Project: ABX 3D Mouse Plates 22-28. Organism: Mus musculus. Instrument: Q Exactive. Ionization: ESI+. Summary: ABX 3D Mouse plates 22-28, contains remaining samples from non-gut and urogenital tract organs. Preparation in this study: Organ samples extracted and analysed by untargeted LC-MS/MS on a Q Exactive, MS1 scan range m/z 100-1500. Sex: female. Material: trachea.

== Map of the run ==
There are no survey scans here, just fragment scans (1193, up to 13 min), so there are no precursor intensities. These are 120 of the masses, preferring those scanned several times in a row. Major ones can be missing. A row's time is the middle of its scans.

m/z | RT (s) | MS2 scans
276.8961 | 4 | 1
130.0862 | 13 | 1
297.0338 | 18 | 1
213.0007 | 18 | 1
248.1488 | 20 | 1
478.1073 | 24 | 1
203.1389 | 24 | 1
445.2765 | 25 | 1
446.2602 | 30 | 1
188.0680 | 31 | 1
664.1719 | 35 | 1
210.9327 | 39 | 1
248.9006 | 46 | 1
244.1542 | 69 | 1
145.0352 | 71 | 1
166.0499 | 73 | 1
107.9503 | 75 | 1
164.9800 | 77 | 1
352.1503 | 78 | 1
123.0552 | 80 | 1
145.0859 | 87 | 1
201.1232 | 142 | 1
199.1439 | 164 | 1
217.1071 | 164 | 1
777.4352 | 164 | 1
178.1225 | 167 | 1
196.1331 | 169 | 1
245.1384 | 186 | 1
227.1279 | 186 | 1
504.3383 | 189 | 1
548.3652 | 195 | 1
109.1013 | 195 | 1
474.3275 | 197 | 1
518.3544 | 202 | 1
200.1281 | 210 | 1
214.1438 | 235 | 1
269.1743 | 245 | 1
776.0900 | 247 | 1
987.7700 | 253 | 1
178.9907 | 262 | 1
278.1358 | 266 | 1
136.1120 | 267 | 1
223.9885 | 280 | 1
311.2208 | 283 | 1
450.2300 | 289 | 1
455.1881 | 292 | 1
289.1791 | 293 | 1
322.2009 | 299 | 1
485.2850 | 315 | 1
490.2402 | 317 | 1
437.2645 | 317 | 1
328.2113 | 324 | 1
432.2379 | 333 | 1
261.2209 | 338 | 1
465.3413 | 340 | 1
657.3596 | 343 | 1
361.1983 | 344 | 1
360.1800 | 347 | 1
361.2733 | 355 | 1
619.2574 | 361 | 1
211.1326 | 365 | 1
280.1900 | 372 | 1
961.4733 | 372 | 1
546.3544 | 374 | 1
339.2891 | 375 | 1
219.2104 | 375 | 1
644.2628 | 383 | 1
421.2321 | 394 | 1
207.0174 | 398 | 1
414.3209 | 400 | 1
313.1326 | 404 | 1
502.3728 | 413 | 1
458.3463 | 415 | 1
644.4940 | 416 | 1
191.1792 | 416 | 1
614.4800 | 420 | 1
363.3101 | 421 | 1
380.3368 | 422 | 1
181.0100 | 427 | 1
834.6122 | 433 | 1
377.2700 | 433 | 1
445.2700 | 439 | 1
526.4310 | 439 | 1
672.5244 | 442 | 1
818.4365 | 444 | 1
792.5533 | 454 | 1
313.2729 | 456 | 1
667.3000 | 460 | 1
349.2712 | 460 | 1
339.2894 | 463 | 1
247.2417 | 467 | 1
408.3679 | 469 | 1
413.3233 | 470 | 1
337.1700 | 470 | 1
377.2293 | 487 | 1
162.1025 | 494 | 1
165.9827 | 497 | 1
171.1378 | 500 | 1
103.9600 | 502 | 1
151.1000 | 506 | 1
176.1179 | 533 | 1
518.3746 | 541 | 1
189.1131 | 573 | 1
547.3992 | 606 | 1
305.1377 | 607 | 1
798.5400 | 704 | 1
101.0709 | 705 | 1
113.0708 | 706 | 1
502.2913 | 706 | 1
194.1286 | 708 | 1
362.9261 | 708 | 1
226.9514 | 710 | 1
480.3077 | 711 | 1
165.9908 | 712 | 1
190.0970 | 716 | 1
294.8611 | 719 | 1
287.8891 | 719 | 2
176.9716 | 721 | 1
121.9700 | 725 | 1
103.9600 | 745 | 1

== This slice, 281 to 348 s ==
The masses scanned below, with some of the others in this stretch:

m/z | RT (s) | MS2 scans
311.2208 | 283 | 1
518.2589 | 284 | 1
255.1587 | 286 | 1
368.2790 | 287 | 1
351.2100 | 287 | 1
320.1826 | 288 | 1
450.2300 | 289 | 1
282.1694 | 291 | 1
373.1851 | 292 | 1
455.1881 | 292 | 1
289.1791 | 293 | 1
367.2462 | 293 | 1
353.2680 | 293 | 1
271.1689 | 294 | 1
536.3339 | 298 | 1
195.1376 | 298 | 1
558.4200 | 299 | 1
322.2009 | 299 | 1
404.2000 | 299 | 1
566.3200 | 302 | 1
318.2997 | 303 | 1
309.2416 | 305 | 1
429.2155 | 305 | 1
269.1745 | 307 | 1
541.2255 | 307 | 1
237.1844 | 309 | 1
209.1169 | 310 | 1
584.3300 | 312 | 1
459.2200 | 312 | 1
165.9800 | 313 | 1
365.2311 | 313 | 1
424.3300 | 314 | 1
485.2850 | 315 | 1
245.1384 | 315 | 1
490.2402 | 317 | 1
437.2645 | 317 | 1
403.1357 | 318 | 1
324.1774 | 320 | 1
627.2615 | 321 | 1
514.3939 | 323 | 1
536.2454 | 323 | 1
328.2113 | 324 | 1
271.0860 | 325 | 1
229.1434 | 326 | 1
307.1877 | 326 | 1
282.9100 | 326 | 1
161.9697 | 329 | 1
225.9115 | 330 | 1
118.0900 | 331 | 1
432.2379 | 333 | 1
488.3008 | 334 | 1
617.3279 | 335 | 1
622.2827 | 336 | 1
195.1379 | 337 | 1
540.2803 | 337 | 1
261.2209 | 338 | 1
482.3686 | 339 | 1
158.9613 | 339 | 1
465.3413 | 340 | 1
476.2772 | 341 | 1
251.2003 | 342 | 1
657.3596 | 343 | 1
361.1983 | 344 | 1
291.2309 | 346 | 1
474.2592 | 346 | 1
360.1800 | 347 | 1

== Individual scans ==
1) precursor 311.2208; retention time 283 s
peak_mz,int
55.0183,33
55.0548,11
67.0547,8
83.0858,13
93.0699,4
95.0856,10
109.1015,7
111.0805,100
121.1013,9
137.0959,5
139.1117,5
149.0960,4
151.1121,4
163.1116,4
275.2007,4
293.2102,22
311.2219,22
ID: Ion formula C18H31O4+; adduct and structure open.
Fragment ions: m/z 55.0183 C3H3O+ | m/z 55.0548 C4H7+ | m/z 67.0547 C5H7+ | m/z 83.0858 C6H11+ | m/z 95.0856 C7H11+ | m/z 109.1015 C8H13+ | m/z 111.0805 C7H11O+ | m/z 121.1013 C9H13+ | m/z 137.0959 C9H13O+ | m/z 139.1117 C9H15O+ | m/z 149.0960 C10H13O+ | m/z 151.1121 C10H15O+ | m/z 275.2007 C18H27O2+ loss of 2 H2O | m/z 293.2102 C18H29O3+ loss of H2O | m/z 311.2219 C18H31O4+ precursor

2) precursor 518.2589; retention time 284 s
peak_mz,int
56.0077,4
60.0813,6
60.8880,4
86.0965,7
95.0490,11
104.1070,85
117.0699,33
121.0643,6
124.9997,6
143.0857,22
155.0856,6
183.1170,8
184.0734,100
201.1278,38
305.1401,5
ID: The ion is best explained as C24H40NO11+.
Fragment ions: m/z 95.0490 C6H7O+ | m/z 117.0699 C9H9+ | m/z 121.0643 C8H9O+ | m/z 143.0857 C11H11+ | m/z 155.0856 C12H11+ | m/z 183.1170 C14H15+ | m/z 201.1278 C14H17O+

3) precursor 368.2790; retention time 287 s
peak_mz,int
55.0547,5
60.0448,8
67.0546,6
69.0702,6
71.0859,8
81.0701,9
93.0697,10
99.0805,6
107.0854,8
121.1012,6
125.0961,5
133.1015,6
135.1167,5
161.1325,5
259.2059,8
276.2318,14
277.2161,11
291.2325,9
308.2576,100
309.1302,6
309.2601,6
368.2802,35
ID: Ion formula C21H38NO4+; adduct and structure open.
Fragment ions: m/z 55.0547 C4H7+ | m/z 60.0448 C2H6NO+ | m/z 67.0546 C5H7+ | m/z 69.0702 C5H9+ | m/z 71.0859 C5H11+ | m/z 81.0701 C6H9+ | m/z 93.0697 C7H9+ | m/z 99.0805 C6H11O+ | m/z 107.0854 C8H11+ | m/z 121.1012 C9H13+ | m/z 125.0961 C8H13O+ | m/z 133.1015 C10H13+ | m/z 135.1167 C10H15+ | m/z 161.1325 C12H17+ | m/z 259.2059 C18H27O+ | m/z 276.2318 C18H30NO+ loss of C3H8O3 | m/z 277.2161 C18H29O2+ loss of C3H9NO2 | m/z 291.2325 C19H31O2+ loss of C2H7NO2 | m/z 308.2576 C19H34NO2+ loss of C2H4O2 | m/z 368.2802 C21H38NO4+ precursor

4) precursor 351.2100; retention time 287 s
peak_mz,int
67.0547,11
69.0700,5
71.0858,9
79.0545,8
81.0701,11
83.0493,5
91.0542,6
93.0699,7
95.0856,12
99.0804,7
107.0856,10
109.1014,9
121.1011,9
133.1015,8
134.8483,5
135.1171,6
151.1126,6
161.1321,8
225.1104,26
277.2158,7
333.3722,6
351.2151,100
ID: Small ions: 161.1321 C12H17+, 135.1171 C10H15+, 133.1015 C10H13+, 121.1011 C9H13+, 109.1014 C8H13+, 107.0856 C8H11+, 99.0804 C6H11O+, 95.0856 C7H11+, 93.0699 C7H9+, 91.0542 C7H7+, 83.0493 C5H7O+, 81.0701 C6H9+, 79.0545 C6H7+, 71.0858 C5H11+, 69.0700 C5H9+, 67.0547 C5H7+. Commonly read as 91.0542 (benzyl or tropylium), though other structures fit. No confident formula. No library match.

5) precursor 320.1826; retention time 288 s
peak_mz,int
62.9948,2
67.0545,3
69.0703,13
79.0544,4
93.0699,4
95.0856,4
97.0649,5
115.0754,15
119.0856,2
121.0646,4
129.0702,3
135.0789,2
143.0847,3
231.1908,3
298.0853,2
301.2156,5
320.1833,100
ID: Best ion formula, uncertain: C16H27NNaO4+. This scan alone may not settle the call.
Fragment ions: m/z 67.0545 C5H7+ | m/z 69.0703 C5H9+ | m/z 79.0544 C6H7+ | m/z 93.0699 C7H9+ | m/z 95.0856 C7H11+ | m/z 97.0649 C6H9O+ | m/z 115.0754 C6H11O2+ | m/z 119.0856 C9H11+ | m/z 121.0646 C8H9O+ | m/z 129.0702 C10H9+ | m/z 135.0789 C7H12NaO+ | m/z 143.0847 C11H11+ | m/z 320.1833 C16H27NNaO4+ precursor

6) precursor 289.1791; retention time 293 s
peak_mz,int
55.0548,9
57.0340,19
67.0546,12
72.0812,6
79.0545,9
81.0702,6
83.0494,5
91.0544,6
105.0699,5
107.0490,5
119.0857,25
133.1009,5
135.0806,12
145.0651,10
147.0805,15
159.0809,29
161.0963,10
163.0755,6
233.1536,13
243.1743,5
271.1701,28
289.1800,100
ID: Ion formula C18H25O3+; adduct and structure open.
Fragment ions: m/z 55.0548 C4H7+ | m/z 57.0340 C3H5O+ | m/z 67.0546 C5H7+ | m/z 79.0545 C6H7+ | m/z 81.0702 C6H9+ | m/z 83.0494 C5H7O+ | m/z 91.0544 C7H7+ | m/z 105.0699 C8H9+ | m/z 107.0490 C7H7O+ | m/z 119.0857 C9H11+ | m/z 133.1009 C10H13+ | m/z 135.0806 C9H11O+ | m/z 145.0651 C10H9O+ | m/z 147.0805 C10H11O+ | m/z 159.0809 C11H11O+ | m/z 161.0963 C11H13O+ | m/z 163.0755 C10H11O2+ | m/z 233.1536 C15H21O2+ loss of C3H4O | m/z 243.1743 C17H23O+ loss of CH2O2 | m/z 271.1701 C18H23O2+ loss of H2O | m/z 289.1800 C18H25O3+ precursor

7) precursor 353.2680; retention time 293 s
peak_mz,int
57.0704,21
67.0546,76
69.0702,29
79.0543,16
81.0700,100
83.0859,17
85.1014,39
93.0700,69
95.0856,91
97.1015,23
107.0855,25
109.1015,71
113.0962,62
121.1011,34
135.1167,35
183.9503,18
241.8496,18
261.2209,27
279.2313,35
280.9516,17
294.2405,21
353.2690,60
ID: Ion formula C21H37O4+; adduct and structure open.
Fragment ions: m/z 57.0704 C4H9+ | m/z 67.0546 C5H7+ | m/z 69.0702 C5H9+ | m/z 79.0543 C6H7+ | m/z 81.0700 C6H9+ | m/z 83.0859 C6H11+ | m/z 85.1014 C6H13+ | m/z 93.0700 C7H9+ | m/z 95.0856 C7H11+ | m/z 97.1015 C7H13+ | m/z 107.0855 C8H11+ | m/z 109.1015 C8H13+ | m/z 113.0962 C7H13O+ | m/z 121.1011 C9H13+ | m/z 135.1167 C10H15+ | m/z 261.2209 C18H29O+ loss of C3H8O3 | m/z 279.2313 C18H31O2+ loss of C3H6O2 | m/z 353.2690 C21H37O4+ precursor

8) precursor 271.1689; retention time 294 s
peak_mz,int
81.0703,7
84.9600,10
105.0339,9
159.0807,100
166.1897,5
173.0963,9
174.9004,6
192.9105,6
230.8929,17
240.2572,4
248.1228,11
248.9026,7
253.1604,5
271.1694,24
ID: Ion formula C18H23O2+; adduct and structure open. This scan alone may not settle the call.
Structure candidates for C18H22O2 [M+H]+, most likely first: CC12CC=C3c4ccc(O)cc4CCC3C1CCC2O (0.19) | CC12CCC3c4ccc(O)cc4CCC3C1CC1OC12 (0.05) | none of these (0.76)
Fragment ions: m/z 81.0703 C6H9+ | m/z 105.0339 C7H5O+ | m/z 159.0807 C11H11O+ | m/z 173.0963 C12H13O+ loss of C6H10O | m/z 271.1694 C18H23O2+ precursor

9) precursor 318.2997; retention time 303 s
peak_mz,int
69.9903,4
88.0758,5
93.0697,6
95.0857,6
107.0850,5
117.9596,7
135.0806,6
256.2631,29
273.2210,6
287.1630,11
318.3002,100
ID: Best ion formula, uncertain: C18H40NO3+.
Fragment ions: m/z 88.0758 C4H10NO+ | m/z 93.0697 C7H9+ | m/z 95.0857 C7H11+ | m/z 107.0850 C8H11+ | m/z 256.2631 C16H34NO+ loss of C2H6O2 | m/z 318.3002 C18H40NO3+ precursor

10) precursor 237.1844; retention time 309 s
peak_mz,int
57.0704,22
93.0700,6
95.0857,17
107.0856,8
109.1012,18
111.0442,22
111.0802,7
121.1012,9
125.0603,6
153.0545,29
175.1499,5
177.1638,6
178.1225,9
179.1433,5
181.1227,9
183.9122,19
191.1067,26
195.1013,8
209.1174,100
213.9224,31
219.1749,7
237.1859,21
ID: C15H25O2+; most likely C15H24O2 as [M+H]+. No structure assigned. Much of the strong signal is not assigned to this ion.

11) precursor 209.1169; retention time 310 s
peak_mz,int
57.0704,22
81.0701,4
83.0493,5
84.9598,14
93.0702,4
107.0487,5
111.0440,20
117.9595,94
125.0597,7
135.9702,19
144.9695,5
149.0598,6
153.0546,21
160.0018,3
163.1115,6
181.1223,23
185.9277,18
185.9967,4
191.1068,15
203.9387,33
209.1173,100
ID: Best ion formula, uncertain: C12H17O3+.

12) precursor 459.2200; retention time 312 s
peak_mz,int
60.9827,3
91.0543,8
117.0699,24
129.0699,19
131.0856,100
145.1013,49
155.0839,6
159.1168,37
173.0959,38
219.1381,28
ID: Likely pobilukast, O=C(O)CCSC(c1ccccc1CCCCCCCCc1ccccc1)C(O)C(=O)O (C26H34O5S, [M+H]+).
Structure candidates for C26H34O5S [M+H]+, most likely first: pobilukast, O=C(O)CCSC(c1ccccc1CCCCCCCCc1ccccc1)C(O)C(=O)O (0.78) | none of these (0.22)
Fragment ions: m/z 91.0543 C7H7+ benzyl/tropylium | m/z 117.0699 C9H9+ | m/z 129.0699 C10H9+ | m/z 131.0856 C10H11+ | m/z 145.1013 C11H13+ | m/z 159.1168 C12H15+ | m/z 173.0959 C12H13O+ | m/z 219.1381 C14H19O2+

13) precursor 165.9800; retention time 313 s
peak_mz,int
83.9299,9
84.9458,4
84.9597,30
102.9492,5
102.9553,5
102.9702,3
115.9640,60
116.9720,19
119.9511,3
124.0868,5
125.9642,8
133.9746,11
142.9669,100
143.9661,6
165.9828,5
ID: Reads as inorganic or metal-containing ion.

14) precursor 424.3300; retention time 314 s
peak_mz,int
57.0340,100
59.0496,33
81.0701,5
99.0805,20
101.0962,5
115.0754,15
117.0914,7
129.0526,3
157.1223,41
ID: Small ions: 157.1223 C9H17O2+, 117.0914 C6H13O2+, 115.0754 C6H11O2+, 99.0805 C6H11O+, 81.0701 C6H9+, 59.0496 C3H7O+, 57.0340 C3H5O+. No confident formula. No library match.

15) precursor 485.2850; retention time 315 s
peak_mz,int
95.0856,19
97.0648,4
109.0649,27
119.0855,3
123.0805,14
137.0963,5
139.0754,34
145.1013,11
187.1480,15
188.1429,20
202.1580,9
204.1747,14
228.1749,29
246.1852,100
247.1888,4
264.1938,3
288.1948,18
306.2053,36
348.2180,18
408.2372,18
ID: C24H41N2O8+; most likely C24H37NO8 as [M+NH4]+. No structure assigned.
Fragment ions: m/z 95.0856 C7H11+ | m/z 97.0648 C6H9O+ | m/z 109.0649 C7H9O+ | m/z 123.0805 C8H11O+ | m/z 137.0963 C9H13O+ | m/z 139.0754 C8H11O2+ | m/z 145.1013 C11H13+ | m/z 187.1480 C14H19+ | m/z 188.1429 C13H18N+ | m/z 202.1580 C14H20N+ | m/z 204.1747 C14H22N+ | m/z 228.1749 C16H22N+ | m/z 246.1852 C16H24NO+ | m/z 288.1948 C18H26NO2+ | m/z 306.2053 C18H28NO3+ | m/z 348.2180 C20H30NO4+ | m/z 408.2372 C22H34NO6+ loss of C2H7NO2

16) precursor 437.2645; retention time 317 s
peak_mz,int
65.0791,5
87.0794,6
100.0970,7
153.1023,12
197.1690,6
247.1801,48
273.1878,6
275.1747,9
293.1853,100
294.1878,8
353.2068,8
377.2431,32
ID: Losses from the precursor: C2H4O2 to 377.2431. Small ions: 153.1023 C8H13N2O+. Formula candidates: C23H37N2O6+, score 0.38. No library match.

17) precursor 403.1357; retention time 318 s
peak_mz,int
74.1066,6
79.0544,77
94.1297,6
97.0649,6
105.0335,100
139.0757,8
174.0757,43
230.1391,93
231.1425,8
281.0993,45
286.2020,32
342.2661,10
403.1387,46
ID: Small ions: 139.0757 C8H11O2+, 97.0649 C6H9O+, 79.0544 C6H7+. No confident formula. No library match.

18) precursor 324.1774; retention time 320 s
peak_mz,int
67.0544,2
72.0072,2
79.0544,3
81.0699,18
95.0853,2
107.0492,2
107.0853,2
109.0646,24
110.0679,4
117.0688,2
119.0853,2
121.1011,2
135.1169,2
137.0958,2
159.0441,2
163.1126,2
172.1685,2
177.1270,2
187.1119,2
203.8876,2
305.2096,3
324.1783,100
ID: C15H27NNaO5+; most likely C15H27NO5 as [M+Na]+. No structure assigned. This ion alone may not settle the call.
Fragment ions: m/z 67.0544 C5H7+ | m/z 72.0072 C2H2NO2+ | m/z 79.0544 C6H7+ | m/z 81.0699 C6H9+ | m/z 95.0853 C7H11+ | m/z 107.0492 C7H7O+ | m/z 107.0853 C8H11+ | m/z 109.0646 C7H9O+ | m/z 119.0853 C9H11+ | m/z 121.1011 C9H13+ | m/z 135.1169 C10H15+ | m/z 137.0958 C9H13O+ | m/z 159.0441 C10H7O2+ | m/z 163.1126 C11H15O+ | m/z 177.1270 C12H17O+ | m/z 187.1119 C13H15O+ | m/z 324.1783 C15H27NNaO5+ precursor

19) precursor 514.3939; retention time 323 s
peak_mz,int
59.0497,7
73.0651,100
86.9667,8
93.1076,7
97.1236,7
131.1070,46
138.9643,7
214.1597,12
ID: Small ions: 131.1070 C7H15O2+, 73.0651 C4H9O+, 59.0497 C3H7O+. No confident formula. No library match.

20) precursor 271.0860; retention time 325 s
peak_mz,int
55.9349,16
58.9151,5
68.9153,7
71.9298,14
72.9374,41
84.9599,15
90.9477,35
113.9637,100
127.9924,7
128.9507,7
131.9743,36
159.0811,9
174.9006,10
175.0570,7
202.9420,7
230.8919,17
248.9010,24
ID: Reads as inorganic or metal-containing ion.

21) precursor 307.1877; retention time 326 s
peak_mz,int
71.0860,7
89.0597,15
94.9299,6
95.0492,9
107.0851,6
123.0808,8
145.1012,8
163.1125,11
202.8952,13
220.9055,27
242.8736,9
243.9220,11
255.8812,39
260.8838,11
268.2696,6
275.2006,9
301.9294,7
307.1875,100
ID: Best ion formula, uncertain: C16H28NaO4+. This spectrum alone may not be enough to confirm it.

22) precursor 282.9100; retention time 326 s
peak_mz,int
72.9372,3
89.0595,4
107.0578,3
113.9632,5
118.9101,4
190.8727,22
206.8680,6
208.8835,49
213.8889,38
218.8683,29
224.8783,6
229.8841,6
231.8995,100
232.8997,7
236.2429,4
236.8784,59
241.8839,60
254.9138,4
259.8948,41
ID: Reads as inorganic or metal-containing ion.

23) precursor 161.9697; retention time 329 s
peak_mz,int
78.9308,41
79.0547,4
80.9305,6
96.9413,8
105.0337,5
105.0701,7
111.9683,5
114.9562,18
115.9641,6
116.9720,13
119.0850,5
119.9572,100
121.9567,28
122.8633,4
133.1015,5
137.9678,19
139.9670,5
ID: Reads as inorganic or metal-containing ion.

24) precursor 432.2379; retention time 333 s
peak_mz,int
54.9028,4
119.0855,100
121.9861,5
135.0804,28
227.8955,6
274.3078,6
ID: Best ion formula, uncertain: C24H34NO6+.
Fragment ions: m/z 119.0855 C9H11+ | m/z 135.0804 C9H11O+

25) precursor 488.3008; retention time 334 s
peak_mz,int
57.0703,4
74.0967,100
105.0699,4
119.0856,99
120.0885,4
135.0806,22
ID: Formula candidates: C28H42NO6+, score 0.67. Assuming C28H42NO6+: fragments: 135.0806 C9H11O+, 119.0856 C9H11+, 105.0699 C8H9+, 74.0967 C4H12N+. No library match.

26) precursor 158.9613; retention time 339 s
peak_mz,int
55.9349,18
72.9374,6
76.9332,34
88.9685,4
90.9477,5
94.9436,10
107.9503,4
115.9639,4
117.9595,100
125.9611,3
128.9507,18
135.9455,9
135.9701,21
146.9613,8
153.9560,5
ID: Reads as salt cluster ion.

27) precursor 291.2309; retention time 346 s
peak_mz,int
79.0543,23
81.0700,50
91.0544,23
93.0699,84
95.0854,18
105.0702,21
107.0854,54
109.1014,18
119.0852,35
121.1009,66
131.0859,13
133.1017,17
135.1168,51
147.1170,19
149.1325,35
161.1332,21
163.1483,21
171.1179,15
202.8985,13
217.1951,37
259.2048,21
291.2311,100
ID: Losses from the precursor: CH4O to 259.2048. Small ions: 163.1483 C12H19+, 149.1325 C11H17+, 147.1170 C11H15+, 135.1168 C10H15+, 133.1017 C10H13+, 131.0859 C10H11+, 121.1009 C9H13+, 119.0852 C9H11+, 109.1014 C8H13+, 107.0854 C8H11+, 105.0702 C8H9+, 95.0854 C7H11+, 93.0699 C7H9+, 91.0544 C7H7+, 81.0700 C6H9+, 79.0543 C6H7+. Commonly read as 91.0544 (benzyl or tropylium), though other structures fit. No confident formula. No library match.

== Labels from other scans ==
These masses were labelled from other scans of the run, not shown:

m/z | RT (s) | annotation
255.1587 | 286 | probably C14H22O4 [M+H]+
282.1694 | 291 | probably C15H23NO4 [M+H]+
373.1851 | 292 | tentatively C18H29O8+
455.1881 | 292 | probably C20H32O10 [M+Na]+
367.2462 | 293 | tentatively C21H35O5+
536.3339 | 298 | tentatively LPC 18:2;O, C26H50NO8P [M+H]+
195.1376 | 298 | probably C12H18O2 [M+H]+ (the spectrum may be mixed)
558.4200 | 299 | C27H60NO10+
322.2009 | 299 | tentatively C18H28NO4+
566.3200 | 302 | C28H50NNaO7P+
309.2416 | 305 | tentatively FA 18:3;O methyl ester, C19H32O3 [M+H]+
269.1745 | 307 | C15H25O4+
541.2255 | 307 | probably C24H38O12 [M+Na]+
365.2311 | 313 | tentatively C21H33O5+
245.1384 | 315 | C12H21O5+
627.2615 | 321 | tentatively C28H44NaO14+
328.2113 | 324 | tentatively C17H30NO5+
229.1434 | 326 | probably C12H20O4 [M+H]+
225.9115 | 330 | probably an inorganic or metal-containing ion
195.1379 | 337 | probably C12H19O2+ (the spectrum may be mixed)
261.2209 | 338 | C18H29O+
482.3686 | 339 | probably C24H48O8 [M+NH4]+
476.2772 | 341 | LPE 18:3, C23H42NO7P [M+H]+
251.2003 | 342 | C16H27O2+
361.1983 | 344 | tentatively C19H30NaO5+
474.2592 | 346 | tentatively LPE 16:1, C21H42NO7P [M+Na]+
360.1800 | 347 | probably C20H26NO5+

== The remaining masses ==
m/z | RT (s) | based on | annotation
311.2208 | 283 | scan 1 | C18H31O4+
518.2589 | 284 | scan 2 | C24H40NO11+
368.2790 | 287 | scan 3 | C21H38NO4+
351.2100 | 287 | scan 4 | unassigned
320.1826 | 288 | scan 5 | tentatively C16H27NNaO4+
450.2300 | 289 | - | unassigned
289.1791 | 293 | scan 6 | C18H25O3+
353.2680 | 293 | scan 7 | C21H37O4+
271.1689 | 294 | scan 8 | probably C18H23O2+
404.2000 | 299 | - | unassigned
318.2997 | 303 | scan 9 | tentatively C18H40NO3+
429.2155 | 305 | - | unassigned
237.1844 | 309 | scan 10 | probably C15H24O2 [M+H]+ (the spectrum may be mixed)
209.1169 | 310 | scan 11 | tentatively C12H17O3+
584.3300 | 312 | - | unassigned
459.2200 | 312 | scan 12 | likely pobilukast, C26H34O5S [M+H]+
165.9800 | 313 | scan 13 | probably an inorganic or metal-containing ion
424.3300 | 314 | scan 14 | unassigned
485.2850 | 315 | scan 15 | probably C24H37NO8 [M+NH4]+
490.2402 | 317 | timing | probably [M+Na]+ of the molecule that gives 485.2850 (C24H37NO8)
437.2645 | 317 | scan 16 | unassigned
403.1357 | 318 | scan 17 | unassigned
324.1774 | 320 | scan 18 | probably C15H27NO5 [M+Na]+
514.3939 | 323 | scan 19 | unassigned
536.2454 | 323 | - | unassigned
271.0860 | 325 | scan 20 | probably an inorganic or metal-containing ion
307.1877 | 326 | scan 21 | tentatively C16H28NaO4+
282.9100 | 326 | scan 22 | probably an inorganic or metal-containing ion
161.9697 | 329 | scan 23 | probably an inorganic or metal-containing ion
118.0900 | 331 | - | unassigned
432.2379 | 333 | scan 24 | tentatively C24H34NO6+
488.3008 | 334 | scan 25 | unassigned
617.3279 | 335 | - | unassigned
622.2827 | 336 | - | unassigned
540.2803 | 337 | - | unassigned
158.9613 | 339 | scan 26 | probably a salt cluster ion
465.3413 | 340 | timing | probably [M+H]+ of the molecule that gives 482.3686 (C24H48O8)
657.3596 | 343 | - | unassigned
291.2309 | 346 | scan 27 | unassigned

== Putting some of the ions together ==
- At 315 s, 2 masses probably come from one molecule, C24H37NO8: 485.2850 [M+NH4]+ and 490.2402 [M+Na]+.
- At 339 s, 2 masses probably come from one molecule, C24H48O8: 482.3686 [M+NH4]+ and 465.3413 [M+H]+.